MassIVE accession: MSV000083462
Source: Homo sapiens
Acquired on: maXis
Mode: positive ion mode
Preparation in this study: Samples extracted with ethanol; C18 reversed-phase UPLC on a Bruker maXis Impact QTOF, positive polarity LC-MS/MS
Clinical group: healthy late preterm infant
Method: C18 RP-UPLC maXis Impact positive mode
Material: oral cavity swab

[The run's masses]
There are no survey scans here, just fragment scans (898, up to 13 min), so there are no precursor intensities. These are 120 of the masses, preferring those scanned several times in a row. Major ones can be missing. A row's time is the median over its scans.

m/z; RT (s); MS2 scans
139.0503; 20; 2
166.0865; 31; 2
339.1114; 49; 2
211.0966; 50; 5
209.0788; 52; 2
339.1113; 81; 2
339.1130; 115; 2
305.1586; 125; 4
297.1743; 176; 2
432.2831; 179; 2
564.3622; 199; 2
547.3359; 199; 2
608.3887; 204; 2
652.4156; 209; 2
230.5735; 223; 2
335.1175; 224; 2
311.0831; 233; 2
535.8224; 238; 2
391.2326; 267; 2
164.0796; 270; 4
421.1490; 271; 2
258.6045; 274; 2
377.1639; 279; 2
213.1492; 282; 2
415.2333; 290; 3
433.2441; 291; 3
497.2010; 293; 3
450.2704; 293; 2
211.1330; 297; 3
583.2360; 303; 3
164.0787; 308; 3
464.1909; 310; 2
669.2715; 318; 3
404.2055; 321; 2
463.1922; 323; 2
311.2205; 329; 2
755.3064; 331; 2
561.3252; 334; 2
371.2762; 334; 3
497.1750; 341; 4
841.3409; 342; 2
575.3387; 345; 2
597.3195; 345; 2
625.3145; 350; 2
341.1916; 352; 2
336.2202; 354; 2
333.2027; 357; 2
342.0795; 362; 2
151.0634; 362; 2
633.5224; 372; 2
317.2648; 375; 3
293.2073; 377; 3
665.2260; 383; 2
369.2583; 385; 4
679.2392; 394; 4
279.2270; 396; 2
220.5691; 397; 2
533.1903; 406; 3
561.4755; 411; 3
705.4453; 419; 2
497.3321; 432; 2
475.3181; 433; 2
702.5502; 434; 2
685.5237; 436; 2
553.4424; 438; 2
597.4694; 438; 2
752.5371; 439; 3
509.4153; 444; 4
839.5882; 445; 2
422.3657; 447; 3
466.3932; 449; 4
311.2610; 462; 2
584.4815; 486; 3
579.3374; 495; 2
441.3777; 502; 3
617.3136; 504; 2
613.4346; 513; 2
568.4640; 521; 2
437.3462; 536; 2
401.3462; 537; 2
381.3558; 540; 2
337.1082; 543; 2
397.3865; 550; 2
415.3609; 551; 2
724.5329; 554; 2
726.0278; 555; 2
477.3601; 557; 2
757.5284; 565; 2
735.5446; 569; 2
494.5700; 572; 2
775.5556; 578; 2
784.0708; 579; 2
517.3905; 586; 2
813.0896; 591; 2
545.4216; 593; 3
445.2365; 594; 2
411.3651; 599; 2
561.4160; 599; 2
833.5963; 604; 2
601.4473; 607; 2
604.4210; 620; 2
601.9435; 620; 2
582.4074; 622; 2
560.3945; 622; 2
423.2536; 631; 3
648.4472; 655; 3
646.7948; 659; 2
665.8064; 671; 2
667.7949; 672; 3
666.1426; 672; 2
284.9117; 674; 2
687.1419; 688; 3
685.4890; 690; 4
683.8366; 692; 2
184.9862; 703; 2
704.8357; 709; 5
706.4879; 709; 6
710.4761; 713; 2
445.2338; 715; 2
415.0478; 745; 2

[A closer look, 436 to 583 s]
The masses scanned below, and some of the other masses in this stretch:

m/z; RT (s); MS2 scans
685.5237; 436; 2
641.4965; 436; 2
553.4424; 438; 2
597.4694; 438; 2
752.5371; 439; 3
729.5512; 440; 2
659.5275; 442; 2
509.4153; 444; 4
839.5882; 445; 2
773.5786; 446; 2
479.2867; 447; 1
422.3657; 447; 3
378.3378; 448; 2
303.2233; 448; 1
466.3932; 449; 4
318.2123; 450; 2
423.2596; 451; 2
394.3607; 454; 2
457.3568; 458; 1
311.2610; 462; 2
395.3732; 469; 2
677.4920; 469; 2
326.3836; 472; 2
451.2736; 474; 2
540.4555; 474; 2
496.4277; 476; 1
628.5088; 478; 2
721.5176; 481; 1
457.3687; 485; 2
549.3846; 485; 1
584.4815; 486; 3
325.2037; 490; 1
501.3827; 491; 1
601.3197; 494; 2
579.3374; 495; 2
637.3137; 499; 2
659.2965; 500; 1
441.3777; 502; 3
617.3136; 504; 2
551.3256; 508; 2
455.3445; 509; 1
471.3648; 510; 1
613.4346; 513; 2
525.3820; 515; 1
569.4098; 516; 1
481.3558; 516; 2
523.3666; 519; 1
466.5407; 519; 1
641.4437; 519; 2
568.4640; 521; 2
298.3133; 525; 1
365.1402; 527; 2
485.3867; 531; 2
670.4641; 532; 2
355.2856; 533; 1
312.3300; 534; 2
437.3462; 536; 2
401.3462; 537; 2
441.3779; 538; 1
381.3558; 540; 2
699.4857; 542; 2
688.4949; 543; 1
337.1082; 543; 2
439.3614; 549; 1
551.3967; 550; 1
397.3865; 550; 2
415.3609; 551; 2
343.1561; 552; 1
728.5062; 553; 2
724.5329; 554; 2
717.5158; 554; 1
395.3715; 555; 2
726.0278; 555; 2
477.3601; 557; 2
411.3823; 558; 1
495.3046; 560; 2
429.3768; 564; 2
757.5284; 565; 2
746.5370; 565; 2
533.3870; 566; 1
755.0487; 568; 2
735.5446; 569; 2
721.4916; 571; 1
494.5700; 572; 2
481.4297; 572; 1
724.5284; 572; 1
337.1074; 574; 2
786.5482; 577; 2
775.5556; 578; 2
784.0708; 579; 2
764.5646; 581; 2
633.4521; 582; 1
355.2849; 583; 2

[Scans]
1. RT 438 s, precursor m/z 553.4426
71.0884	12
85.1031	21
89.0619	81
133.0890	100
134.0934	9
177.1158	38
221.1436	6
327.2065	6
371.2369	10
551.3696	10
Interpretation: Composition C28H61N2O8+; not identified further. This ion alone may not settle the call.
Peak formulas, by exact mass:
- 371.2369: C15H35N2O8+ (C13H26 lost)
- 327.2065: C14H31O8+
- 85.1031: C6H13+

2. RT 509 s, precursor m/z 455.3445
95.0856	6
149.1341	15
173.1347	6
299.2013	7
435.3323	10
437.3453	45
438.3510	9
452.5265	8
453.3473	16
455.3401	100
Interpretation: By mass alone: 149.1341 C11H17+.

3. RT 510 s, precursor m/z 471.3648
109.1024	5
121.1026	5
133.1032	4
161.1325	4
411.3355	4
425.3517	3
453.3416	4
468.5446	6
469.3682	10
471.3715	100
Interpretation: By mass alone: 121.1026 C9H13+, 109.1024 C8H13+.

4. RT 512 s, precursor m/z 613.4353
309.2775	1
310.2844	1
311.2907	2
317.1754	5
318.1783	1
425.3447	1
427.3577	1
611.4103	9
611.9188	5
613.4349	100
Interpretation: Tentative composition C32H62NaO9+. This ion alone may not settle the call.

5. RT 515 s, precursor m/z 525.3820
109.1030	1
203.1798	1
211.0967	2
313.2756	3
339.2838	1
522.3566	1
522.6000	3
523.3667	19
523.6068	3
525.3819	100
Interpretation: Likely formula C28H54O7 ([M+Na]+, ion C28H54NaO7+).

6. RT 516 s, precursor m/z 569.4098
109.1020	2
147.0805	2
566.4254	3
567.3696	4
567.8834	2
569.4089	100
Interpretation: Tentative composition C30H58NaO8+. This ion alone may not settle the call.

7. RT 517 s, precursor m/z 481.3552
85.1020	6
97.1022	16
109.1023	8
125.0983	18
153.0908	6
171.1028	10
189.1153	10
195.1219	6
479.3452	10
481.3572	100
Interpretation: By mass alone: 125.0983 C8H13O+, 109.1023 C8H13+, 97.1022 C7H13+, 85.1020 C6H13+.

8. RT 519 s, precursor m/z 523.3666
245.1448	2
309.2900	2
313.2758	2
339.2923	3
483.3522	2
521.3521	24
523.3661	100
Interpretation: Tentative composition C28H52NaO7+. This scan alone may not settle the call.

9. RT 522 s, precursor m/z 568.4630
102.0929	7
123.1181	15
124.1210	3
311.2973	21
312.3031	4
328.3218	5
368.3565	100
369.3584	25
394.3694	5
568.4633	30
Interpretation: Likely formula C33H61NO6 ([M+H]+, ion C33H62NO6+).
Possible structures for C33H61NO6 [M+H]+ (probability):
- CCCCCCCCCCCCCCCCCC(=O)OCCN1C(C)(C)CC(OC(=O)CCC(=O)O)CC1(C)C (in silico): 0.22
- something else: 0.78
Peak formulas, by exact mass:
- 568.4633: C33H62NO6+ (precursor)
- 394.3694: C25H48NO2+ (C8H14O4 lost)
- 368.3565: C23H46NO2+
- 328.3218: C20H42NO2+
- 311.2973: C20H39O2+
- 123.1181: C9H15+
- 102.0929: C5H12NO+

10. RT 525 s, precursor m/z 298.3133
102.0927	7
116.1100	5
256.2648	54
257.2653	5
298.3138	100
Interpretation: [M+H]+ of C19H39NO; probably 3-methylbutan-1-amine tetradecanoyl chloride, CCCCCCCCCCCCCC(=O)NCCC(C)C or a near isomer. This scan alone may not settle the call.
Peak formulas, by exact mass:
- 298.3138: C19H40NO+ (precursor)
- 256.2648: C16H34NO+ (C3H6 lost)
- 102.0927: C5H12NO+ (C14H28 lost)

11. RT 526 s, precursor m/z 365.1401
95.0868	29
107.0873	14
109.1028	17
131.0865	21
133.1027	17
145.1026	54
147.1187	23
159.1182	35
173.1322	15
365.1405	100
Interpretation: Tentative composition C22H21O5+.
Peak formulas, by exact mass:
- 365.1405: C22H21O5+ (precursor)
- 159.1182: C12H15+
- 147.1187: C11H15+
- 145.1026: C11H13+
- 133.1027: C10H13+
- 131.0865: C10H11+
- 109.1028: C8H13+
- 107.0873: C8H11+
- 95.0868: C7H11+

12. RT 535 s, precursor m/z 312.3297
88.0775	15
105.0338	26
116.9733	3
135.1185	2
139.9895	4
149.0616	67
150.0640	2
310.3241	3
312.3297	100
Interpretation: Composition C20H42NO+; not identified further. This scan alone may not settle the call.

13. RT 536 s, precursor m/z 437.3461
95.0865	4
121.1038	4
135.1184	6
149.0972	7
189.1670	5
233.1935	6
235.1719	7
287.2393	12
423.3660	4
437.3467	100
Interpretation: Tentative composition C30H45O2+.
Peak formulas, by exact mass:
- 437.3467: C30H45O2+ (precursor)
- 287.2393: C20H31O+ (C10H14O lost)
- 235.1719: C15H23O2+
- 233.1935: C16H25O+
- 149.0972: C10H13O+
- 135.1184: C10H15+
- 95.0865: C7H11+

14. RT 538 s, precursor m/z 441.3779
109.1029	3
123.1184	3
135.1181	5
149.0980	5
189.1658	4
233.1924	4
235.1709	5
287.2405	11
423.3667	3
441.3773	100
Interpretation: Likely 11-oxo-alpha-amyrin, CC1CCC2(C)CCC3(C)C(=CC(=O)C4C5(C)CCC(O)C(C)(C)C5CCC43C)C2C1C (C30H48O2, [M+H]+). Likely class: Prenol lipids.
Possible structures for C30H48O2 [M+H]+ (probability):
- 11-oxo-alpha-amyrin, CC1CCC2(C)CCC3(C)C(=CC(=O)C4C5(C)CCC(O)C(C)(C)C5CCC43C)C2C1C: 0.73
- 11-oxo-beta-amyrin, CC1(C)CCC2(C)CCC3(C)C(=CC(=O)C4C5(C)CCC(O)C(C)(C)C5CCC43C)C2C1: 0.16
- something else: 0.11
Peak formulas, by exact mass:
- 441.3773: C30H49O2+ (precursor)
- 423.3667: C30H47O+ (H2O lost)
- 287.2405: C20H31O+ (C10H18O lost)
- 235.1709: C15H23O2+
- 233.1924: C16H25O+
- 189.1658: C14H21+
- 149.0980: C10H13O+
- 135.1181: C10H15+
- 123.1184: C9H15+
- 109.1029: C8H13+

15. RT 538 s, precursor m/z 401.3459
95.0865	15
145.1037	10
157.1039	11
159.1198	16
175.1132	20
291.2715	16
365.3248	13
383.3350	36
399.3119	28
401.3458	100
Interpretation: [M+H]+ of C27H44O2; probably 7-Oxocholesterol, CC(C)CCCC(C)C1CCC2C3C(=O)C=C4CC(O)CCC4(C)C3CCC12C or a near isomer. This scan alone may not settle the call.
Possible structures for C27H44O2 [M+H]+ (probability):
- 7-Oxocholesterol, CC(C)CCCC(C)C1CCC2C3C(=O)C=C4CC(O)CCC4(C)C3CCC12C: 0.37
- 5alpha-Cholestane-3,6-dione, CC(C)CCCC(C)C1CCC2C3CC(=O)C4CC(=O)CCC4(C)C3CCC12C: 0.13
- cholesta-5,7-dien-3beta,25-diol, CC(CCCC(C)(C)O)C1CCC2C3=CC=C4CC(O)CCC4(C)C3CCC21C: 0.06
- CC(C)CCCC(C)C1CCC2C3C(C=O)=C4CC(O)CCC4(C)C3CCC12C: 0.06
- cholesta-5,7-dien-3beta,24S-diol, CC(C)C(O)CCC(C)C1CCC2C3=CC=C4CC(O)CCC4(C)C3CCC21C: 0.04
- something else: 0.34
Peak formulas, by exact mass:
- 401.3458: C27H45O2+ (precursor)
- 383.3350: C27H43O+ (H2O lost)
- 365.3248: C27H41+ (2 H2O lost)
- 291.2715: C20H35O+ (C7H10O lost)
- 175.1132: C12H15O+
- 95.0865: C7H11+

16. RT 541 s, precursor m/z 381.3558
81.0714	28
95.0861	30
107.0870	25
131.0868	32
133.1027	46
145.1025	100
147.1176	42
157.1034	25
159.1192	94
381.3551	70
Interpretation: Likely formula C28H48O2 ([M+H-2H2O]+, ion C28H45+).
Peak formulas, by exact mass:
- 381.3551: C28H45+ (precursor)
- 159.1192: C12H15+
- 157.1034: C12H13+
- 147.1176: C11H15+
- 145.1025: C11H13+
- 133.1027: C10H13+
- 131.0868: C10H11+
- 107.0870: C8H11+
- 95.0861: C7H11+
- 81.0714: C6H9+

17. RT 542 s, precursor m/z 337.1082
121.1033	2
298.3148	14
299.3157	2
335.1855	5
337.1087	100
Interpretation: Tentative composition C18H18NaO5+. This scan alone may not settle the call.

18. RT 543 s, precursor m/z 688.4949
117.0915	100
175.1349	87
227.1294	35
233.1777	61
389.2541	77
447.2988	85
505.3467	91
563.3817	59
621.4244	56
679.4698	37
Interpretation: Tentative composition C37H70NO10+. This ion alone may not settle the call.
Peak formulas, by exact mass:
- 563.3817: C29H55O10+ (C8H15N lost)
- 447.2988: C23H43O8+
- 389.2541: C20H37O7+
- 227.1294: C12H19O4+
- 175.1349: C9H19O3+
- 117.0915: C6H13O2+

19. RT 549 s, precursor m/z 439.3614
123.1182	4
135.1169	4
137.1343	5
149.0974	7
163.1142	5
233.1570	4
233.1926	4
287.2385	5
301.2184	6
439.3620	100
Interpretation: Composition C30H47O2+; not identified further. This scan alone may not settle the call.
Peak formulas, by exact mass:
- 439.3620: C30H47O2+ (precursor)
- 301.2184: C20H29O2+ (C10H18 lost)
- 287.2385: C20H31O+ (C10H16O lost)
- 233.1926: C16H25O+
- 233.1570: C15H21O2+
- 163.1142: C11H15O+
- 149.0974: C10H13O+
- 137.1343: C10H17+
- 135.1169: C10H15+
- 123.1182: C9H15+

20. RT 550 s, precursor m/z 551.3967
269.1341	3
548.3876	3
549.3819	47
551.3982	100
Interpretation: Tentative composition C30H56NaO7+. This scan alone may not settle the call.

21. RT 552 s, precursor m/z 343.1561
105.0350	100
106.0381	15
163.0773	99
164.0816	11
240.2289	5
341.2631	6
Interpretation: Tentatively Di(propylene glycol) dibenzoate, CC(COCC(C)OC(=O)c1ccccc1)OC(=O)c1ccccc1 (C20H22O5, [M+H]+).
Possible structures for C20H22O5 [M+H]+ (probability):
- Di(propylene glycol) dibenzoate, CC(COCC(C)OC(=O)c1ccccc1)OC(=O)c1ccccc1: 0.61
- 2-(2-benzoyloxypropoxy)propyl benzoate, CC(COC(=O)c1ccccc1)OCC(C)OC(=O)c1ccccc1: 0.11
- 3-(3-benzoyloxypropoxy)propyl benzoate, O=C(OCCCOCCCOC(=O)c1ccccc1)c1ccccc1: 0.10
- 2-(1-benzoyloxypropan-2-yloxy)propyl benzoate, CC(COC(=O)c1ccccc1)OC(C)COC(=O)c1ccccc1: 0.09
- something else: 0.09
Peak formulas, by exact mass:
- 163.0773: C10H11O2+ (C10H12O3 lost)
- 105.0350: C7H5O+

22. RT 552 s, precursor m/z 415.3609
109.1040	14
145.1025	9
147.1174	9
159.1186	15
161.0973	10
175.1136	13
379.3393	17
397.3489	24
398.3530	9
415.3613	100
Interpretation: Likely formula C28H46O2 ([M+H]+, ion C28H47O2+).
Possible structures for C28H46O2 [M+H]+ (probability):
- CC(C)C(C)CCC(C)C1CCC2C3C(C=O)=C4CC(O)CCC4(C)C3CCC12C: 0.17
- 7-Ketocampesterol, CC(C)C(C)CCC(C)C1CCC2C3C(=O)C=C4CC(O)CCC4(C)C3CCC12C: 0.12
- CCC(CCCC1CCC2C3C(=O)C=C4CC(O)CCC4(C)C3CCC12C)C(C)C: 0.03
- something else: 0.68
Peak formulas, by exact mass:
- 415.3613: C28H47O2+ (precursor)
- 397.3489: C28H45O+ (H2O lost)
- 379.3393: C28H43+ (2 H2O lost)
- 175.1136: C12H15O+
- 161.0973: C11H13O+
- 159.1186: C12H15+
- 147.1174: C11H15+
- 145.1025: C11H13+

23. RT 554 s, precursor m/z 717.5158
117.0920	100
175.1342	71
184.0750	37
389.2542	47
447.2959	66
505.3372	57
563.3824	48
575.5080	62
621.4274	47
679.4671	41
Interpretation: Unknown.

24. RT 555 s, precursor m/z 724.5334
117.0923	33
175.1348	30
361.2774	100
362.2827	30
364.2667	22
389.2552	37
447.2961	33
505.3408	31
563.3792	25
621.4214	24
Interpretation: Composition C41H75NO7P+; not identified further. Likely class: Glycerophospholipids.
Peak formulas, by exact mass:
- 361.2774: C23H37O3+
- 175.1348: C9H19O3+
- 117.0923: C6H13O2+

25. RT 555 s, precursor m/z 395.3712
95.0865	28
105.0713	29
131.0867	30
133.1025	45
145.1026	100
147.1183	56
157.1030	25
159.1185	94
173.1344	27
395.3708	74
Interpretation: Tentative composition C29H47+.
Possible structures (probability):
- Ikshusterol, CCC(CCC(C)C1CCC2C3C(O)C=C4CC(O)CCC4(C)C3CCC12C)C(C)C as [M+H-2H2O]+: 0.19
- Stigmast-4-ene-3,6-diol, CCC(CCC(C)C1CCC2C3CC(O)C4=CC(O)CCC4(C)C3CCC12C)C(C)C as [M+H-2H2O]+: 0.04
- CCC(CCC(C)C1CCC2C3C=CC4=CC=CCC4(C)C3CCC12C)C(C)C as [M+H]+: 0.04
- something else: 0.73
Peak formulas, by exact mass:
- 395.3708: C29H47+ (precursor)
- 173.1344: C13H17+
- 159.1185: C12H15+
- 157.1030: C12H13+
- 147.1183: C11H15+
- 145.1026: C11H13+
- 133.1025: C10H13+
- 131.0867: C10H11+
- 105.0713: C8H9+
- 95.0865: C7H11+

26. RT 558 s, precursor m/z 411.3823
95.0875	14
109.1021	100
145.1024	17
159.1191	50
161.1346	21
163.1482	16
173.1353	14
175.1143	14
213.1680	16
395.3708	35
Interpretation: Likely formula C26H50O3 ([M+H]+, ion C26H51O3+). This scan alone may not settle the call.
Peak formulas, by exact mass:
- 163.1482: C12H19+
- 161.1346: C12H17+
- 159.1191: C12H15+
- 145.1024: C11H13+
- 109.1021: C8H13+
- 95.0875: C7H11+

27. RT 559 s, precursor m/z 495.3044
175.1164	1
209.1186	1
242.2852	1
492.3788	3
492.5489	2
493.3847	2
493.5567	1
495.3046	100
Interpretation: Composition C29H45NaO3P+; not identified further. This ion alone may not settle the call.

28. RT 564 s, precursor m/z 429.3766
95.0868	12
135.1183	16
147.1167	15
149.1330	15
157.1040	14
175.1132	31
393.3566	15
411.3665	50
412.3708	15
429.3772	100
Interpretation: Likely formula C29H48O2 ([M+H]+, ion C29H49O2+).
Possible structures for C29H48O2 [M+H]+ (probability):
- CCC(CCC(C)C1CCC2C3C(=O)C=C4CC(O)CCC4(C)C3CCC12C)C(C)C: 0.12
- CCC(CCC(C)C1CCC2C3C(C=O)=C4CC(O)CCC4(C)C3CCC12C)C(C)C: 0.08
- Stigmastane-3,6-dione, CCC(CCC(C)C1CCC2C3CC(=O)C4CC(=O)CCC4(C)C3CCC12C)C(C)C: 0.04
- something else: 0.76
Peak formulas, by exact mass:
- 429.3772: C29H49O2+ (precursor)
- 411.3665: C29H47O+ (H2O lost)
- 393.3566: C29H45+ (2 H2O lost)
- 175.1132: C12H15O+
- 149.1330: C11H17+
- 147.1167: C11H15+
- 135.1183: C10H15+
- 95.0868: C7H11+

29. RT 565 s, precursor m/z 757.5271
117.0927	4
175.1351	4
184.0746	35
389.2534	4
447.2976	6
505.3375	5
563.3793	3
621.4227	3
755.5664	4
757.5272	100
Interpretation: Tentative composition C42H75N2NaO6P+. This ion alone may not settle the call.
Peak formulas, by exact mass:
- 757.5272: C42H75N2NaO6P+ (precursor)
- 117.0927: C6H13O2+

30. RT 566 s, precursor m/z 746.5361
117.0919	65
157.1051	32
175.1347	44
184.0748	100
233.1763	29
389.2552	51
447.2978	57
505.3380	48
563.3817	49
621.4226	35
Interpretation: Not annotated.

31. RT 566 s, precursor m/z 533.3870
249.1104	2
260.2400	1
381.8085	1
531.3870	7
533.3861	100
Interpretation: Tentative composition C30H54NaO6+. This ion alone may not settle the call.

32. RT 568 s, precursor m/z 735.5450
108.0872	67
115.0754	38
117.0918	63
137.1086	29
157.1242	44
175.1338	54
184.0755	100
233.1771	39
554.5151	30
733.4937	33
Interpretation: Tentative composition C42H76N2O6P+. This scan alone may not settle the call.
Peak formulas, by exact mass:
- 175.1338: C9H19O3+
- 157.1242: C9H17O2+
- 117.0918: C6H13O2+
- 115.0754: C6H11O2+

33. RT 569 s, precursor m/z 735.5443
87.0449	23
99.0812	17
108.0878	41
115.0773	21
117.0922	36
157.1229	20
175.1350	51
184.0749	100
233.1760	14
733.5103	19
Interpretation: Composition C42H76N2O6P+; not identified further.
Peak formulas, by exact mass:
- 157.1229: C9H17O2+
- 117.0922: C6H13O2+
- 115.0773: C6H11O2+
- 99.0812: C6H11O+
- 87.0449: C4H7O2+

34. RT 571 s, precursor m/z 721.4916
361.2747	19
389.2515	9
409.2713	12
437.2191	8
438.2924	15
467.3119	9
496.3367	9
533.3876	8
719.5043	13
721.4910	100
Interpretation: Not annotated.

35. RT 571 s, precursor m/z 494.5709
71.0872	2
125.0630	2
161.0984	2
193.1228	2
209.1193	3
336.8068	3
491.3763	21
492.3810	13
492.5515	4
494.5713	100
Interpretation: Tentative composition C34H72N+. This scan alone may not settle the call.

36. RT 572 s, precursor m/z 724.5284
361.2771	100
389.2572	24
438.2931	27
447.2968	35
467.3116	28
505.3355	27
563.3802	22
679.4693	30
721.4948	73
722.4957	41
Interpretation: Tentative composition C41H75NO7P+.
Peak formulas, by exact mass:
- 679.4693: C39H68O7P+ (C2H7N lost)
- 505.3355: C26H50O7P+
- 467.3116: C23H48O7P+
- 361.2771: C23H37O3+

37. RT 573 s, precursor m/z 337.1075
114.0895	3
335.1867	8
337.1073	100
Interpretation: Tentative composition C18H18NaO5+. This scan alone may not settle the call.

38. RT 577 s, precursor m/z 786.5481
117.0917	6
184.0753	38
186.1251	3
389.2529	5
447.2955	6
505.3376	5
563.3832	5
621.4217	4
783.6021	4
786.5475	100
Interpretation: Tentative composition C44H78NNaO7P+. This ion alone may not settle the call.
Peak formulas, by exact mass:
- 786.5475: C44H78NNaO7P+ (precursor)
- 186.1251: C11H17NNa+
- 117.0917: C6H13O2+

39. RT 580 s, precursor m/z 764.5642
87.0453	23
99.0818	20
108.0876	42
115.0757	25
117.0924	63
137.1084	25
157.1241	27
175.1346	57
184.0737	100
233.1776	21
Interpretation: ether phosphatidylcholine; PC O-36:6; C44H78NO7P; [M+H]+.
Peak formulas, by exact mass:
- 233.1776: C12H25O4+
- 184.0737: C5H15NO4P+
- 175.1346: C9H19O3+
- 157.1241: C9H17O2+
- 117.0924: C6H13O2+
- 115.0757: C6H11O2+
- 99.0818: C6H11O+
- 87.0453: C4H7O2+

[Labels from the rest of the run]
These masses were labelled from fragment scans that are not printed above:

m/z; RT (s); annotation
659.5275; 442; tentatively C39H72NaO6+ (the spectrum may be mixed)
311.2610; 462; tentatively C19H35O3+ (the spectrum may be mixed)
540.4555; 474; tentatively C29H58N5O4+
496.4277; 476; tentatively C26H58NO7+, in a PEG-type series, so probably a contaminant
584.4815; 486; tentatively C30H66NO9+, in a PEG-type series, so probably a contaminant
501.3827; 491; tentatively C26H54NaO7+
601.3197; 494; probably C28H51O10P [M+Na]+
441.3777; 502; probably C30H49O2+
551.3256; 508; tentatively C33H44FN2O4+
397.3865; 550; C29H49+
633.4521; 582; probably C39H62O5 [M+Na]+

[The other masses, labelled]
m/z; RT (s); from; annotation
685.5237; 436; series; probably a PEG-type polymer or detergent, in a series with steps of C2H4O
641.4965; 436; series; probably a PEG-type polymer or detergent, in a series with steps of C2H4O
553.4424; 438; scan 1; probably C28H61N2O8+
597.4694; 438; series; probably a PEG-type polymer or detergent, in a series with steps of C2H4O
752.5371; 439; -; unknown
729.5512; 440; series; probably a PEG-type polymer or detergent, in a series with steps of C2H4O
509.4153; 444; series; probably a PEG-type polymer or detergent, in a series with steps of C2H4O
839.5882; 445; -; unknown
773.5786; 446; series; probably a PEG-type polymer or detergent, in a series with steps of C2H4O
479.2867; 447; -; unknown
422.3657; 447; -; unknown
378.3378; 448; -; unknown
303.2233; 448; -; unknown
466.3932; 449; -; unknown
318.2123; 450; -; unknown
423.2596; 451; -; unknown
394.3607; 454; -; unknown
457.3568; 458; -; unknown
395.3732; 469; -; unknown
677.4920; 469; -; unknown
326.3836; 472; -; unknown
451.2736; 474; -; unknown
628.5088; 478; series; probably a PEG-type polymer or detergent, in a series with steps of C2H4O
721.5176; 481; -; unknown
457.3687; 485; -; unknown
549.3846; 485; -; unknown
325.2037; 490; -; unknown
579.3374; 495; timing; probably [M+H]+ of the molecule that gives 601.3197 (C28H51O10P)
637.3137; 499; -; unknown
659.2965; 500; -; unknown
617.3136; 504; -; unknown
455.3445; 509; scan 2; unknown
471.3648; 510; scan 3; unknown
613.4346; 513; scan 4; tentatively C32H62NaO9+
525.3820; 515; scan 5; probably C28H54O7 [M+Na]+
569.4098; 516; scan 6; tentatively C30H58NaO8+
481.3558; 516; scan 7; unknown
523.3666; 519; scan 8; tentatively C28H52NaO7+
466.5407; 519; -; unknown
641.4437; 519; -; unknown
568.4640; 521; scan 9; probably C33H61NO6 [M+H]+
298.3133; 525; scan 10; likely 3-methylbutan-1-amine tetradecanoyl chloride or an isomer, C19H39NO [M+H]+
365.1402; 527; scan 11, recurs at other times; tentatively C22H21O5+ (perhaps background, or a peak's tail)
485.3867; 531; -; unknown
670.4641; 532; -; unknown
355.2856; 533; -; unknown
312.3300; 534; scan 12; probably C20H42NO+
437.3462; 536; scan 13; tentatively C30H45O2+
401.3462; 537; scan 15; likely 7-Oxocholesterol or an isomer, C27H44O2 [M+H]+
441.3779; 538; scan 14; likely 11-oxo-alpha-amyrin, C30H48O2 [M+H]+
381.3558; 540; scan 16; probably C28H48O2 [M+H-2H2O]+
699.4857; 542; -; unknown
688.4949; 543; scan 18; tentatively C37H70NO10+
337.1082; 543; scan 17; tentatively C18H18NaO5+
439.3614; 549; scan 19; probably C30H47O2+
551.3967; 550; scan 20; tentatively C30H56NaO7+
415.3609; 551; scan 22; probably C28H46O2 [M+H]+
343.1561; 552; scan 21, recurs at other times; tentatively Di(propylene glycol) dibenzoate, C20H22O5 [M+H]+, usually a lab contaminant (perhaps background, or a peak's tail)
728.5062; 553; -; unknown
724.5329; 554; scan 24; C41H75NO7P+
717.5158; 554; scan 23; unknown
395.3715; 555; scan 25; tentatively C29H47+
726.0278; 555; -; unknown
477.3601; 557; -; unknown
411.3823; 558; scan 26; probably C26H50O3 [M+H]+
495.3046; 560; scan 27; probably C29H45NaO3P+
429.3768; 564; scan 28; probably C29H48O2 [M+H]+
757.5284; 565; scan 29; tentatively C42H75N2NaO6P+
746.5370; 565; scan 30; unknown
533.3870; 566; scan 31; tentatively C30H54NaO6+
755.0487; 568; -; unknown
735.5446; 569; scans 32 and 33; tentatively C42H76N2O6P+
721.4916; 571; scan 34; unknown
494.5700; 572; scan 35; tentatively C34H72N+
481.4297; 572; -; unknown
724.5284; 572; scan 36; tentatively C41H75NO7P+
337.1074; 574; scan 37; tentatively C18H18NaO5+
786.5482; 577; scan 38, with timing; probably [M+Na]+ of the molecule that gives 764.5646 (PC O-36:6)
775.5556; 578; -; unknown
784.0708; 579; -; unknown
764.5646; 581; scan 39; PC O-36:6, C44H78NO7P [M+H]+
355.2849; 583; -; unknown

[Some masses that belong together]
- At 494 s, 2 masses probably come from one molecule, C28H51O10P: 601.3197 [M+Na]+ and 579.3374 [M+H]+.
- At 581 s, 2 masses probably come from one molecule, PC O-36:6 (C44H78NO7P): 764.5646 [M+H]+ and 786.5482 [M+Na]+.